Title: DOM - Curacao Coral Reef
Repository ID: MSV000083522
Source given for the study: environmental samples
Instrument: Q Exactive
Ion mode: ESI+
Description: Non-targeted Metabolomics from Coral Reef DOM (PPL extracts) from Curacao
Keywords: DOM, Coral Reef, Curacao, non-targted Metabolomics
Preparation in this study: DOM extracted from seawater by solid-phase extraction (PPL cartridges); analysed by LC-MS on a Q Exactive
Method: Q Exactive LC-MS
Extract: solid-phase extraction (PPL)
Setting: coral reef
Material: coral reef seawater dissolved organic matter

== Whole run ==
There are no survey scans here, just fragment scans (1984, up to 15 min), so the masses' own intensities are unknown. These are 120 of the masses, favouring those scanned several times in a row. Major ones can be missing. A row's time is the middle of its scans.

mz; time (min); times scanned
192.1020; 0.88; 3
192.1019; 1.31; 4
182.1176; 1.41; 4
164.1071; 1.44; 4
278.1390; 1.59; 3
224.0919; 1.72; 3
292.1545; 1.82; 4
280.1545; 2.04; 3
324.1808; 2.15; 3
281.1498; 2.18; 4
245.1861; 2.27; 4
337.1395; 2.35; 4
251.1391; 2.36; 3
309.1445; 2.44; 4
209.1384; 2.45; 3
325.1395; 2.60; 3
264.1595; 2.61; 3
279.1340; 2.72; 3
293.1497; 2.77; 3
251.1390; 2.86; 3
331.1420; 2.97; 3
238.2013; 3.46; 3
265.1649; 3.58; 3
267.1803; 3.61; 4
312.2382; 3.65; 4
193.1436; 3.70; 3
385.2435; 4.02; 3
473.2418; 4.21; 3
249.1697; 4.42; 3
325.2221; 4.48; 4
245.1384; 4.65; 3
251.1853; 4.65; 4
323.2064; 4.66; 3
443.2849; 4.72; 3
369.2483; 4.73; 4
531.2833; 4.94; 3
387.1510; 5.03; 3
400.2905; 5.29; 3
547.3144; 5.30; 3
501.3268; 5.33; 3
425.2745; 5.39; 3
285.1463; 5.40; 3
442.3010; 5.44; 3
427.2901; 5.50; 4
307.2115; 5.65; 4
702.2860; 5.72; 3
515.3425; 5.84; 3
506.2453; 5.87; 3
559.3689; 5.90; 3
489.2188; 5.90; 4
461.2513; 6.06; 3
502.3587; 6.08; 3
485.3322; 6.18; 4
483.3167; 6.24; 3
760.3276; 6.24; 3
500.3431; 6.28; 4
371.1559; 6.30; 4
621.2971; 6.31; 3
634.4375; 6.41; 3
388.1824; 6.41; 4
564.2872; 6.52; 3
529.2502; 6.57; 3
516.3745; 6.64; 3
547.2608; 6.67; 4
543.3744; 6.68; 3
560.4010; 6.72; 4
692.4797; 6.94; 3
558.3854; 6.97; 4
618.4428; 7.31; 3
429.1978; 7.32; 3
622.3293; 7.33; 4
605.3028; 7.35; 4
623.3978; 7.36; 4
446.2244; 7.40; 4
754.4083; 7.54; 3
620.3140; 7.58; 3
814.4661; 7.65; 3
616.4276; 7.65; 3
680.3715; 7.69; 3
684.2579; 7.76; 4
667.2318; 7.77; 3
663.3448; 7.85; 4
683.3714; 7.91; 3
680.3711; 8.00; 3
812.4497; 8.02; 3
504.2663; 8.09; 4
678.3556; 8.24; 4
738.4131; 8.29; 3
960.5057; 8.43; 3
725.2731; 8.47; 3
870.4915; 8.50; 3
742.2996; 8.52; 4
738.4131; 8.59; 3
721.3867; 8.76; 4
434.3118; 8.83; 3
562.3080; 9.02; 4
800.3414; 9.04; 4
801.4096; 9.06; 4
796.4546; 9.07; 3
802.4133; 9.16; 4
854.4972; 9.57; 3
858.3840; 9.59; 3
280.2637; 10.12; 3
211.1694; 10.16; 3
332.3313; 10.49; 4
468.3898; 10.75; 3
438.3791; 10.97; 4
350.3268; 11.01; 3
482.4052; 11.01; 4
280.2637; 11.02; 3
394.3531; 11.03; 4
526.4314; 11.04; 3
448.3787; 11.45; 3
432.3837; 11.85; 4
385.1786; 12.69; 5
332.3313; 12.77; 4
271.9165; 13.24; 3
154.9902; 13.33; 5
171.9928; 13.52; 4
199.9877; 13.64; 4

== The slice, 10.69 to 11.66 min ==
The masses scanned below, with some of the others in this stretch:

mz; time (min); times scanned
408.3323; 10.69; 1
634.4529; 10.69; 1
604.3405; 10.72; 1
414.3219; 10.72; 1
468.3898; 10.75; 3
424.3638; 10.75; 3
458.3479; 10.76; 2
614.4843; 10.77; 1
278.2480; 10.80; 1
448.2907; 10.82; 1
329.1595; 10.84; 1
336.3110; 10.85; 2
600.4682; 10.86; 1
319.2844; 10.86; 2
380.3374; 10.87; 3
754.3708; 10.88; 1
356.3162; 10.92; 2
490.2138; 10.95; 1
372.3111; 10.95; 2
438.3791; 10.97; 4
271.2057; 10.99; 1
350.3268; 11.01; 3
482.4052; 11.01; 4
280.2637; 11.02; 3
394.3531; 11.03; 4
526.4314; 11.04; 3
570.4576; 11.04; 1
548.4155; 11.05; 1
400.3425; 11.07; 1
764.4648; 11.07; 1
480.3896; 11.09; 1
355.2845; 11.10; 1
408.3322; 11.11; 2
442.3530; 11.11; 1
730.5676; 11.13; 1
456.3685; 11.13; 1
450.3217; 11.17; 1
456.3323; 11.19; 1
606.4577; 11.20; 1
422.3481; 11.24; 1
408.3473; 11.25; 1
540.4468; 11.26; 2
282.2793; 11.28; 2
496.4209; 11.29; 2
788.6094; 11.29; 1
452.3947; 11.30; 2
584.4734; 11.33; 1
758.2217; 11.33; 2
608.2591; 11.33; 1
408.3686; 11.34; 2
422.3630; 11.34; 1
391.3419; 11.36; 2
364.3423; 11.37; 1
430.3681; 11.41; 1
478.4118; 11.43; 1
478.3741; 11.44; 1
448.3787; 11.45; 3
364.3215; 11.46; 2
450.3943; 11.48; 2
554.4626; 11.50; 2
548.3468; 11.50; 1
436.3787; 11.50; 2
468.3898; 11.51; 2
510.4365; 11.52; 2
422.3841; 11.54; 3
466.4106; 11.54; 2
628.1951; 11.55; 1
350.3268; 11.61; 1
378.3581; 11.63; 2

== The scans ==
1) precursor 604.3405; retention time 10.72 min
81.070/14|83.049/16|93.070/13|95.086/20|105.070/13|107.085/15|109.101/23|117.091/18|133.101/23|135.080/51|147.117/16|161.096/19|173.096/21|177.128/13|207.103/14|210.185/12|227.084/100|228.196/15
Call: Ranked ion formulas (unconfirmed): C33H51NO7P+ 0.49. By mass alone: 147.117 C11H15+, 135.080 C9H11O+, 133.101 C10H13+, 117.091 C6H13O2+, 109.101 C8H13+, 107.085 C8H11+, 105.070 C8H9+, 95.086 C7H11+, 93.070 C7H9+, 83.049 C5H7O+, 81.070 C6H9+.

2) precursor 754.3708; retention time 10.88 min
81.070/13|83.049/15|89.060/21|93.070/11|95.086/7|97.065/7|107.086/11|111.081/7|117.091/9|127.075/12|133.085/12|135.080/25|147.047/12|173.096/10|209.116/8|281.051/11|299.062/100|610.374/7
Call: By mass alone: 135.080 C9H11O+, 127.075 C7H11O2+, 117.091 C6H13O2+, 111.081 C7H11O+, 107.086 C8H11+, 97.065 C6H9O+, 95.086 C7H11+, 93.070 C7H9+, 89.060 C4H9O2+, 83.049 C5H7O+, 81.070 C6H9+. Possible markers: 89.060 (polyethylene glycol unit).

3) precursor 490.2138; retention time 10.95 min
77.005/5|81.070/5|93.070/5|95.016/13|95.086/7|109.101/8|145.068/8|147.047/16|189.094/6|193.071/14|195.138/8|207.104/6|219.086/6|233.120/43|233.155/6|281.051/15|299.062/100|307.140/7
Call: By mass alone: 109.101 C8H13+, 95.086 C7H11+, 93.070 C7H9+.

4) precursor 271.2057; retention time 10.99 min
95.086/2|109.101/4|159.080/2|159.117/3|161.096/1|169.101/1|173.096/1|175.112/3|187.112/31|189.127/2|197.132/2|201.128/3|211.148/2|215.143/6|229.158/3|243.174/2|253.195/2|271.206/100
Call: Ion formula C19H27O+; adduct and structure open. Estimated probability 1.00.
Annotated peaks:
95.086: C7H11+
109.101: C8H13+
159.080: C11H11O+
159.117: C12H15+
161.096: C11H13O+
169.101: C13H13+
173.096: C12H13O+ loss of C7H14
175.112: C12H15O+ loss of C7H12
187.112: C13H15O+ loss of C6H12
189.127: C13H17O+ loss of C6H10
197.132: C15H17+ loss of C4H10O
201.128: C14H17O+ loss of C5H10
211.148: C16H19+ loss of C3H8O
215.143: C15H19O+ loss of C4H8
229.158: C16H21O+ loss of C3H6
243.174: C17H23O+ loss of C2H4
253.195: C19H25+ loss of H2O
271.206: C19H27O+ (precursor)

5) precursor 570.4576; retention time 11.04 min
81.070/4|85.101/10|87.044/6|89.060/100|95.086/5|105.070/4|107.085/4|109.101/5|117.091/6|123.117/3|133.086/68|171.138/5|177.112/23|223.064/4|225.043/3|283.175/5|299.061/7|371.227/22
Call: C29H64NO9+; most likely C29H60O9 as [M+NH4]+. No structure assigned. Estimated probability 0.94. Likely class: Organooxygen compounds.
Annotated peaks:
81.070: C6H9+
85.101: C6H13+
87.044: C4H7O2+
89.060: C4H9O2+
95.086: C7H11+
107.085: C8H11+
109.101: C8H13+
117.091: C6H13O2+
133.086: C6H13O3+
171.138: C10H19O2+
177.112: C8H17O4+
283.175: C12H27O7+
371.227: C16H35O9+

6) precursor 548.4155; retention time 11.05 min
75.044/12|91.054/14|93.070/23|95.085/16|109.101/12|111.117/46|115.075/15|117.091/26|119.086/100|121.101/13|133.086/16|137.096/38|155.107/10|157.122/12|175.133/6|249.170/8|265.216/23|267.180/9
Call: Ion formula C27H59NNaO8+; adduct and structure open. Another ion of the same compound would help confirm this. Estimated probability 0.92.
Annotated peaks:
75.044: C3H7O2+
91.054: C7H7+
93.070: C7H9+
95.085: C7H11+
109.101: C8H13+
111.117: C8H15+
115.075: C6H11O2+
117.091: C6H13O2+
119.086: C9H11+
121.101: C9H13+
137.096: C9H13O+
155.107: C9H15O2+
157.122: C9H17O2+
175.133: C9H19O3+
249.170: C12H25O5+
265.216: C17H29O2+
267.180: C12H27O6+

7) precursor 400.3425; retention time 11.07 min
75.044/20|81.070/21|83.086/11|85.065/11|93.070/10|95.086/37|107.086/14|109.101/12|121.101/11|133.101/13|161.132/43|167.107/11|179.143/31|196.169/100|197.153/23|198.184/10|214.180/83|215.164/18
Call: Ion formula C23H46NO4+; adduct and structure open. Estimated probability 0.97.
Annotated peaks:
75.044: C3H7O2+
81.070: C6H9+
83.086: C6H11+
85.065: C5H9O+
93.070: C7H9+
95.086: C7H11+
107.086: C8H11+
109.101: C8H13+
121.101: C9H13+
133.101: C10H13+
161.132: C12H17+
167.107: C10H15O2+
179.143: C12H19O+
196.169: C12H22NO+
197.153: C12H21O2+
198.184: C12H24NO+
214.180: C12H24NO2+
215.164: C12H23O3+

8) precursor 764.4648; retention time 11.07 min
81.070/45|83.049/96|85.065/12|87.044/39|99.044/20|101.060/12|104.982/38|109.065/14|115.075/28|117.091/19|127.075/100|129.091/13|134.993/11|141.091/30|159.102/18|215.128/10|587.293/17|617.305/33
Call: By mass alone: 159.102 C8H15O3+, 141.091 C8H13O2+, 129.091 C7H13O2+, 127.075 C7H11O2+, 117.091 C6H13O2+, 115.075 C6H11O2+, 109.065 C7H9O+, 101.060 C5H9O2+, 99.044 C5H7O2+, 87.044 C4H7O2+, 85.065 C5H9O+, 83.049 C5H7O+, 81.070 C6H9+.

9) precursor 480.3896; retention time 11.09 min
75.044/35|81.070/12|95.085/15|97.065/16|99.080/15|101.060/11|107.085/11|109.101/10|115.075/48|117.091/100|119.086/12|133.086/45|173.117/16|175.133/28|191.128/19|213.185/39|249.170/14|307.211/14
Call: C25H54NO7+; most likely C25H50O7 as [M+NH4]+. No structure assigned. Estimated probability 0.97.
Annotated peaks:
75.044: C3H7O2+
81.070: C6H9+
95.085: C7H11+
97.065: C6H9O+
99.080: C6H11O+
101.060: C5H9O2+
107.085: C8H11+
109.101: C8H13+
115.075: C6H11O2+
117.091: C6H13O2+
119.086: C9H11+
173.117: C9H17O3+
175.133: C9H19O3+
191.128: C9H19O4+
213.185: C13H25O2+
249.170: C12H25O5+
307.211: C15H31O6+

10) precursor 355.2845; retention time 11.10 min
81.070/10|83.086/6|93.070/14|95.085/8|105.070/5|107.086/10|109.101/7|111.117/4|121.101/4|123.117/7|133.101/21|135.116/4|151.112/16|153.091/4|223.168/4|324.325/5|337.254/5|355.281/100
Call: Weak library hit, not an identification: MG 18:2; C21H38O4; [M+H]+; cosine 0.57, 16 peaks. Ranked ion formulas (unconfirmed): C21H39O4+ 0.80. The first would be C21H38O4 as [M+H]+. Assuming C21H39O4+: assigned ions: 153.091 C9H13O2+, 151.112 C10H15O+, 135.116 C10H15+, 133.101 C10H13+, 123.117 C9H15+, 121.101 C9H13+, 111.117 C8H15+, 109.101 C8H13+, 107.086 C8H11+, 105.070 C8H9+, 95.085 C7H11+, 93.070 C7H9+, 83.086 C6H11+, 81.070 C6H9+.

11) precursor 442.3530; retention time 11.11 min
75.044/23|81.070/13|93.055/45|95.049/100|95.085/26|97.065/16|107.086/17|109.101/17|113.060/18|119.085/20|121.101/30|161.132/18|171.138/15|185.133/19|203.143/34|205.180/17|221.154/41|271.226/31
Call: Ion formula C25H48NO5+; adduct and structure open. Estimated probability 0.98.
Annotated peaks:
75.044: C3H7O2+
81.070: C6H9+
93.055: C3H9O3+
95.049: C6H7O+
95.085: C7H11+
97.065: C6H9O+
107.086: C8H11+
109.101: C8H13+
113.060: C6H9O2+
119.085: C9H11+
121.101: C9H13+
161.132: C12H17+
171.138: C10H19O2+
185.133: C14H17+
203.143: C14H19O+
205.180: C11H25O3+
221.154: C14H21O2+
271.226: C16H31O3+

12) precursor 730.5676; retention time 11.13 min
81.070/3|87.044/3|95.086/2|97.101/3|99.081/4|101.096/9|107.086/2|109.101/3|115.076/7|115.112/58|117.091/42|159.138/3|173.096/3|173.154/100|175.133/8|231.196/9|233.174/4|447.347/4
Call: C37H80NO12+; most likely C37H76O12 as [M+NH4]+. No structure assigned. Estimated probability 0.91. Likely class: Organooxygen compounds.
Annotated peaks:
99.081: C6H11O+
101.096: C6H13O+
115.076: C6H11O2+
115.112: C7H15O+
117.091: C6H13O2+
173.154: C10H21O2+
175.133: C9H19O3+
231.196: C13H27O3+
Possible structures for C37H76O12 [M+NH4]+ (probability):
CCCCOCC(C)OCC(C)OCC(C)OCC(C)OCC(C)OCC(C)OCC(C)OCC(C)OCC(C)OCC(C)OCC(C)O (38%)
CCCCOC(C)COC(C)COC(C)COC(C)COC(C)COC(C)COC(C)COC(C)COC(C)COC(C)COC(C)CO (13%)
CCCCOCCCOCCCOCCCOCCCOCCCOCCCOCCCOCCCOCCCOCCCOCCCO (3%)
other (46%)

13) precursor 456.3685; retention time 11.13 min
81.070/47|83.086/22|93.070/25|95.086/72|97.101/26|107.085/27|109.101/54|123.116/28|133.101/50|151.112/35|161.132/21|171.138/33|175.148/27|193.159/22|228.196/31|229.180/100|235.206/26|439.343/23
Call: Ion formula probably C26H50NO5+. Estimated probability 0.79.
Annotated peaks:
81.070: C6H9+
83.086: C6H11+
93.070: C7H9+
95.086: C7H11+
97.101: C7H13+
107.085: C8H11+
109.101: C8H13+
123.116: C9H15+
133.101: C10H13+
151.112: C10H15O+
161.132: C12H17+
171.138: C10H19O2+
175.148: C13H19+
193.159: C13H21O+
228.196: C13H26NO2+
229.180: C13H25O3+
235.206: C16H27O+
439.343: C26H47O5+ loss of NH3

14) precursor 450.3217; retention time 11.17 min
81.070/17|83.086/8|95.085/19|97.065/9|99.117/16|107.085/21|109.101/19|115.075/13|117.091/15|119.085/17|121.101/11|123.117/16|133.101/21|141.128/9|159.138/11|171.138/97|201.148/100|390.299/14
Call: Ion formula probably C26H44NO5+. Estimated probability 0.79.
Annotated peaks:
81.070: C6H9+
83.086: C6H11+
95.085: C7H11+
97.065: C6H9O+
99.117: C7H15+
107.085: C8H11+
109.101: C8H13+
115.075: C6H11O2+
117.091: C6H13O2+
119.085: C9H11+
121.101: C9H13+
123.117: C9H15+
133.101: C10H13+
141.128: C9H17O+
159.138: C9H19O2+
171.138: C10H19O2+
201.148: C11H21O3+
390.299: C24H40NO3+ loss of C2H4O2

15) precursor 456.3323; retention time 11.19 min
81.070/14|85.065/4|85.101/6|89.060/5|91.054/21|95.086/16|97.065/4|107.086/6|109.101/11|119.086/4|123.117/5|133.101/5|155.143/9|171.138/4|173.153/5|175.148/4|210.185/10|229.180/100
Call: Ion formula probably C25H46NO6+. Estimated probability 0.88.
Annotated peaks:
81.070: C6H9+
85.065: C5H9O+
85.101: C6H13+
91.054: C7H7+
95.086: C7H11+
97.065: C6H9O+
107.086: C8H11+
109.101: C8H13+
119.086: C9H11+
123.117: C9H15+
133.101: C10H13+
155.143: C10H19O+
171.138: C10H19O2+
173.153: C10H21O2+
175.148: C13H19+
210.185: C13H24NO+
229.180: C13H25O3+

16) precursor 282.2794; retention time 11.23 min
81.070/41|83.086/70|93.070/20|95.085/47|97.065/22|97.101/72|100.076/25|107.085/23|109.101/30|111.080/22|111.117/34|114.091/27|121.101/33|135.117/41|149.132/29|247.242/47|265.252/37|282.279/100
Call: A weak lead: FA 18:1 amide, C18H35NO, [M+H]+. Estimated probability 0.52.
Annotated peaks:
81.070: C6H9+
83.086: C6H11+
93.070: C7H9+
95.085: C7H11+
97.065: C6H9O+
97.101: C7H13+
100.076: C5H10NO+
107.085: C8H11+
109.101: C8H13+
111.080: C7H11O+
111.117: C8H15+
114.091: C6H12NO+
121.101: C9H13+
135.117: C10H15+
149.132: C11H17+
247.242: C18H31+ loss of H2O + NH3
265.252: C18H33O+ loss of NH3
282.279: C18H36NO+ (precursor)

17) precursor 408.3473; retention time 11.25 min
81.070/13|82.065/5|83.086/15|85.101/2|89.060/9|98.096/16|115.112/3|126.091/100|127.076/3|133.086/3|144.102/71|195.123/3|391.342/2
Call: C25H46NO3+; most likely C25H45NO3 as [M+H]+. No structure assigned. Estimated probability 0.80.
Annotated peaks:
81.070: C6H9+
82.065: C5H8N+
83.086: C6H11+
98.096: C6H12N+
126.091: C7H12NO+
144.102: C7H14NO2+

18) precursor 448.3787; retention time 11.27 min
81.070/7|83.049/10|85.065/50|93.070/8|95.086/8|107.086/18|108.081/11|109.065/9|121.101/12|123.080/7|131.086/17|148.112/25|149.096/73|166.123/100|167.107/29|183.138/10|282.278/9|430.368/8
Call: Ion formula C28H50NO3+; adduct and structure open. Estimated probability 0.99.
Annotated peaks:
81.070: C6H9+
83.049: C5H7O+
85.065: C5H9O+
93.070: C7H9+
95.086: C7H11+
107.086: C8H11+
108.081: C7H10N+
109.065: C7H9O+
121.101: C9H13+
123.080: C8H11O+
131.086: C10H11+
148.112: C10H14N+
149.096: C10H13O+
166.123: C10H16NO+
167.107: C10H15O2+
183.138: C11H19O2+
282.278: C18H36NO+
430.368: C28H48NO2+ loss of H2O

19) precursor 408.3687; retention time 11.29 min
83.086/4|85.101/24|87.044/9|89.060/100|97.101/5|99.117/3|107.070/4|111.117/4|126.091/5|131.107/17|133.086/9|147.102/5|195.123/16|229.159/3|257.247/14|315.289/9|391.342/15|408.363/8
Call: C22H50NO5+; most likely C22H46O5 as [M+NH4]+. No structure assigned. Estimated probability 0.99. Likely class: Organooxygen compounds.
Annotated peaks:
85.101: C6H13+
87.044: C4H7O2+
97.101: C7H13+
131.107: C7H15O2+
147.102: C7H15O3+
195.123: C8H19O5+
315.289: C19H39O3+
391.342: C22H47O5+ loss of NH3
Possible structures for C22H46O5 [M+NH4]+ (probability):
CCCCCCCCCCCCOCCOCCOCC(C)OCC(C)O (in silico) (5%)
2-[2-[2-(2-tetradecoxyethoxy)ethoxy]ethoxy]ethanol, CCCCCCCCCCCCCCOCCOCCOCCOCCO (5%)
other (90%)

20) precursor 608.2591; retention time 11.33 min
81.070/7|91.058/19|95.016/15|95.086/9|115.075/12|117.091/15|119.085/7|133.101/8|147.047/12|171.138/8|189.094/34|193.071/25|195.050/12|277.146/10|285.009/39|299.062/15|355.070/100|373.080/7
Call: Reads as siloxane background ion. Estimated probability 0.95.

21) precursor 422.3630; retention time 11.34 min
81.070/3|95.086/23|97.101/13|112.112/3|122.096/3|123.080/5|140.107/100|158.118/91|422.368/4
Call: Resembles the [M+H]+ spectrum of FA 18:1 amide of gamma-aminobutyric acid (m/z 368.3159); the precursor differs by +C4H6. Formula C26H47NO3, [M+H]+. Treat the relationship as a lead only.
Annotated peaks:
81.070: C6H9+
95.086: C7H11+
97.101: C7H13+
123.080: C8H11O+
140.107: C8H14NO+
158.118: C8H16NO2+

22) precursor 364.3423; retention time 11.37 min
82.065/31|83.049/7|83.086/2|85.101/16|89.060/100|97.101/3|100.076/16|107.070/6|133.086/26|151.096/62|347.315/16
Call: Ion formula C20H46NO4+; adduct and structure open. Estimated probability 1.00. Likely class: Organooxygen compounds.
Annotated peaks:
83.049: C5H7O+
85.101: C6H13+
107.070: C4H11O3+
151.096: C6H15O4+
347.315: C20H43O4+ loss of NH3

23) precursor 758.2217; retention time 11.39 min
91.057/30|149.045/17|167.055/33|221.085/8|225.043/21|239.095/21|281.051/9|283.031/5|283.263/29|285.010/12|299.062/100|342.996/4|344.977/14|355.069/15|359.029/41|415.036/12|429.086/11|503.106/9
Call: Reads as siloxane background ion. Estimated probability 0.95.

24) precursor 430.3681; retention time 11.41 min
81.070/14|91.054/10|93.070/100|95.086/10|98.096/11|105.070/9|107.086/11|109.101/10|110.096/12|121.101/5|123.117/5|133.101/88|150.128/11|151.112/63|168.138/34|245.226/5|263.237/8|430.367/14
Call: Ion formula C28H48NO2+; adduct and structure open. Estimated probability 1.00.
Annotated peaks:
81.070: C6H9+
91.054: C7H7+
93.070: C7H9+
95.086: C7H11+
98.096: C6H12N+
105.070: C8H9+
107.086: C8H11+
109.101: C8H13+
110.096: C7H12N+
121.101: C9H13+
123.117: C9H15+
133.101: C10H13+
150.128: C10H16N+
151.112: C10H15O+
168.138: C10H18NO+
245.226: C18H29+
263.237: C18H31O+
430.367: C28H48NO2+ (precursor)

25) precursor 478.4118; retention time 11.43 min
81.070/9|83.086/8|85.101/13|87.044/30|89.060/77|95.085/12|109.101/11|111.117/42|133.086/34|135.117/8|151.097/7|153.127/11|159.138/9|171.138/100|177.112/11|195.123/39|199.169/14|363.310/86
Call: C26H56NO6+; most likely C26H52O6 as [M+NH4]+. No structure assigned. Estimated probability 0.97.
Annotated peaks:
81.070: C6H9+
83.086: C6H11+
85.101: C6H13+
87.044: C4H7O2+
95.085: C7H11+
109.101: C8H13+
111.117: C8H15+
135.117: C10H15+
151.097: C6H15O4+
153.127: C10H17O+
159.138: C9H19O2+
171.138: C10H19O2+
195.123: C8H19O5+
199.169: C12H23O2+
363.310: C20H43O5+

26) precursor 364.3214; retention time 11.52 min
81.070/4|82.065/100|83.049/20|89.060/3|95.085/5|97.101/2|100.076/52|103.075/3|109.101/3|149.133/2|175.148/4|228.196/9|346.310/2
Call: Ion formula C23H42NO2+; adduct and structure open. Estimated probability 0.99.
Annotated peaks:
82.065: C5H8N+
83.049: C5H7O+
95.085: C7H11+
100.076: C5H10NO+
228.196: C13H26NO2+

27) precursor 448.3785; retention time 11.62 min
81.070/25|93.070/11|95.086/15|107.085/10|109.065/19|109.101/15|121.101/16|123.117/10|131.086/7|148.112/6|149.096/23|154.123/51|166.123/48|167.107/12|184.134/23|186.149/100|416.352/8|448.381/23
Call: Ion formula C28H50NO3+; adduct and structure open. Estimated probability 1.00.
Annotated peaks:
81.070: C6H9+
93.070: C7H9+
95.086: C7H11+
107.085: C8H11+
109.065: C7H9O+
109.101: C8H13+
121.101: C9H13+
123.117: C9H15+
131.086: C10H11+
148.112: C10H14N+
149.096: C10H13O+
154.123: C9H16NO+
166.123: C10H16NO+
167.107: C10H15O2+
184.134: C10H18NO2+
186.149: C10H20NO2+
416.352: C27H46NO2+ loss of CH4O
448.381: C28H50NO3+ (precursor)

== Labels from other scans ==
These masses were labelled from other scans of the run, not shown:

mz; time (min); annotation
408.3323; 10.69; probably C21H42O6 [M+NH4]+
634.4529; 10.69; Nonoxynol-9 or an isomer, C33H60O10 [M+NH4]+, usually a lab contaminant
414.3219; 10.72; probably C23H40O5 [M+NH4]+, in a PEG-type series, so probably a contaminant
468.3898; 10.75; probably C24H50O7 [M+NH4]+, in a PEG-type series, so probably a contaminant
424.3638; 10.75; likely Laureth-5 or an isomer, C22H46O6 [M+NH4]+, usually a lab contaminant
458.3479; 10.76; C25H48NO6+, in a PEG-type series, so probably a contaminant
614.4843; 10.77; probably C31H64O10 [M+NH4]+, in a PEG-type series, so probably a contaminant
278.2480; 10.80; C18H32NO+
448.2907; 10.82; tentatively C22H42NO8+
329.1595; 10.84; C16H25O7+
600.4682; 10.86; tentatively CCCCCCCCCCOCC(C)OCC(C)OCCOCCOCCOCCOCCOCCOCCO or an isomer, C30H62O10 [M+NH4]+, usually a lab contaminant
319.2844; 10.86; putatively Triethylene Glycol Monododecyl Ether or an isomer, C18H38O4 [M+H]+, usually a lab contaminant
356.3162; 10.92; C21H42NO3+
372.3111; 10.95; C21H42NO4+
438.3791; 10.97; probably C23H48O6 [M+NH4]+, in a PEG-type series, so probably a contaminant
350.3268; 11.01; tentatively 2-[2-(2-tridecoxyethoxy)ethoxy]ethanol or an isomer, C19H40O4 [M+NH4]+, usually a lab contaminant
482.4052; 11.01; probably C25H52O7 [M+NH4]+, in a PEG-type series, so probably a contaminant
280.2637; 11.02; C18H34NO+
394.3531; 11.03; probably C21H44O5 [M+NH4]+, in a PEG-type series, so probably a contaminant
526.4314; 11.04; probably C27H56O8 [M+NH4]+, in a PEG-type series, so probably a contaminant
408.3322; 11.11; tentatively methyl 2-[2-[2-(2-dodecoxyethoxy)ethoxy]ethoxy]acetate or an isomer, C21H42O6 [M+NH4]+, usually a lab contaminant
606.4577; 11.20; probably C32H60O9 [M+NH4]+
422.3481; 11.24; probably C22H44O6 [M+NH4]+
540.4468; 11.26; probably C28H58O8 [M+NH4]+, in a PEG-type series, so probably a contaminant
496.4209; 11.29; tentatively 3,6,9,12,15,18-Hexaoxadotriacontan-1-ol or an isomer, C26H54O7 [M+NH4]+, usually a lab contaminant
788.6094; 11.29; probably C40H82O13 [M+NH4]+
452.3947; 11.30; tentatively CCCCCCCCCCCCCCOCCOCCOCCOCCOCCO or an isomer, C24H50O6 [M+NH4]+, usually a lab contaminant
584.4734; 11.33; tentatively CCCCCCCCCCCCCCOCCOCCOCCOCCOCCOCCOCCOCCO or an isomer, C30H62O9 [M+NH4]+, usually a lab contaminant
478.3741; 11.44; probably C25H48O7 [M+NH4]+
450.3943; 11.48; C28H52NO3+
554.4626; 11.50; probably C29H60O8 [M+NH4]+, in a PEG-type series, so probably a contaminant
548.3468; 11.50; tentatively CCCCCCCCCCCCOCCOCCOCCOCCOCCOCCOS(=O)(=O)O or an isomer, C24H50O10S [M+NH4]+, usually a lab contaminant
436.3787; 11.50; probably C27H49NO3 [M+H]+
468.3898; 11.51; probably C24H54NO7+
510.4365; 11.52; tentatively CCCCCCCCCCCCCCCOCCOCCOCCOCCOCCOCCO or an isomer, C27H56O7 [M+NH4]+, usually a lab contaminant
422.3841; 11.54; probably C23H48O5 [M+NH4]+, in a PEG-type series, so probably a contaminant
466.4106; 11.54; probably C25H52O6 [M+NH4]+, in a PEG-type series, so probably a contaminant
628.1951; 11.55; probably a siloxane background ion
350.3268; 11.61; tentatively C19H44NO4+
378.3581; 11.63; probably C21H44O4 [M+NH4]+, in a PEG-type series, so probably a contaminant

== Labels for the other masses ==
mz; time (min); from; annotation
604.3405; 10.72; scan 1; unassigned
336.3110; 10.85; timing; probably [M+NH4]+ of the molecule that gives 319.2844 (putatively Triethylene Glycol Monododecyl Ether or an isomer), usually a lab contaminant
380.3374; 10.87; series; probably a PEG-type polymer or detergent, in a series with steps of C2H4O
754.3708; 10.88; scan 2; unassigned
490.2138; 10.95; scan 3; unassigned
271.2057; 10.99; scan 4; C19H27O+
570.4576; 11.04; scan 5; probably C29H60O9 [M+NH4]+, in a PEG-type series, so probably a contaminant
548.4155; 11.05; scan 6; probably C27H59NNaO8+
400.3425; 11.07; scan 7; C23H46NO4+
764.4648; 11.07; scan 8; unassigned
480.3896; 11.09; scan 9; probably C25H50O7 [M+NH4]+
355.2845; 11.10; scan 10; unassigned
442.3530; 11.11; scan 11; C25H48NO5+
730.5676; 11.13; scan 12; probably C37H76O12 [M+NH4]+
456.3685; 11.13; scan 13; tentatively C26H50NO5+
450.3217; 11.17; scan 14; tentatively C26H44NO5+
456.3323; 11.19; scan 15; tentatively C25H46NO6+
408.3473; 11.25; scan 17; probably C25H45NO3 [M+H]+
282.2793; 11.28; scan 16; tentatively FA 18:1 amide, C18H35NO [M+H]+, usually a lab contaminant
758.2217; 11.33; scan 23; probably a siloxane background ion
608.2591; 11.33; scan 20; probably a siloxane background ion
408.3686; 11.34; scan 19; probably C22H46O5 [M+NH4]+, in a PEG-type series, so probably a contaminant
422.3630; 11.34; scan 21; probably C26H47NO3 [M+H]+
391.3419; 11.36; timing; probably [M+H]+ of the molecule that gives 408.3686 (C22H46O5), in a PEG-type series, so probably a contaminant
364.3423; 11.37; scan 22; C20H46NO4+, in a PEG-type series, so probably a contaminant
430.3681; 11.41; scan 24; C28H48NO2+
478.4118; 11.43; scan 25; probably C26H52O6 [M+NH4]+
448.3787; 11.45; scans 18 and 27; C28H50NO3+
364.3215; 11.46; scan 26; C23H42NO2+

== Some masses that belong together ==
- At 10.86 min, 2 masses probably come from one molecule, putatively Triethylene Glycol Monododecyl Ether or an isomer (C18H38O4), usually a lab contaminant: 319.2844 [M+H]+ and 336.3110 [M+NH4]+.
- At 11.34 min, 2 masses probably come from one molecule, C22H46O5, in a PEG-type series, so probably a contaminant: 408.3686 [M+NH4]+ and 391.3419 [M+H]+.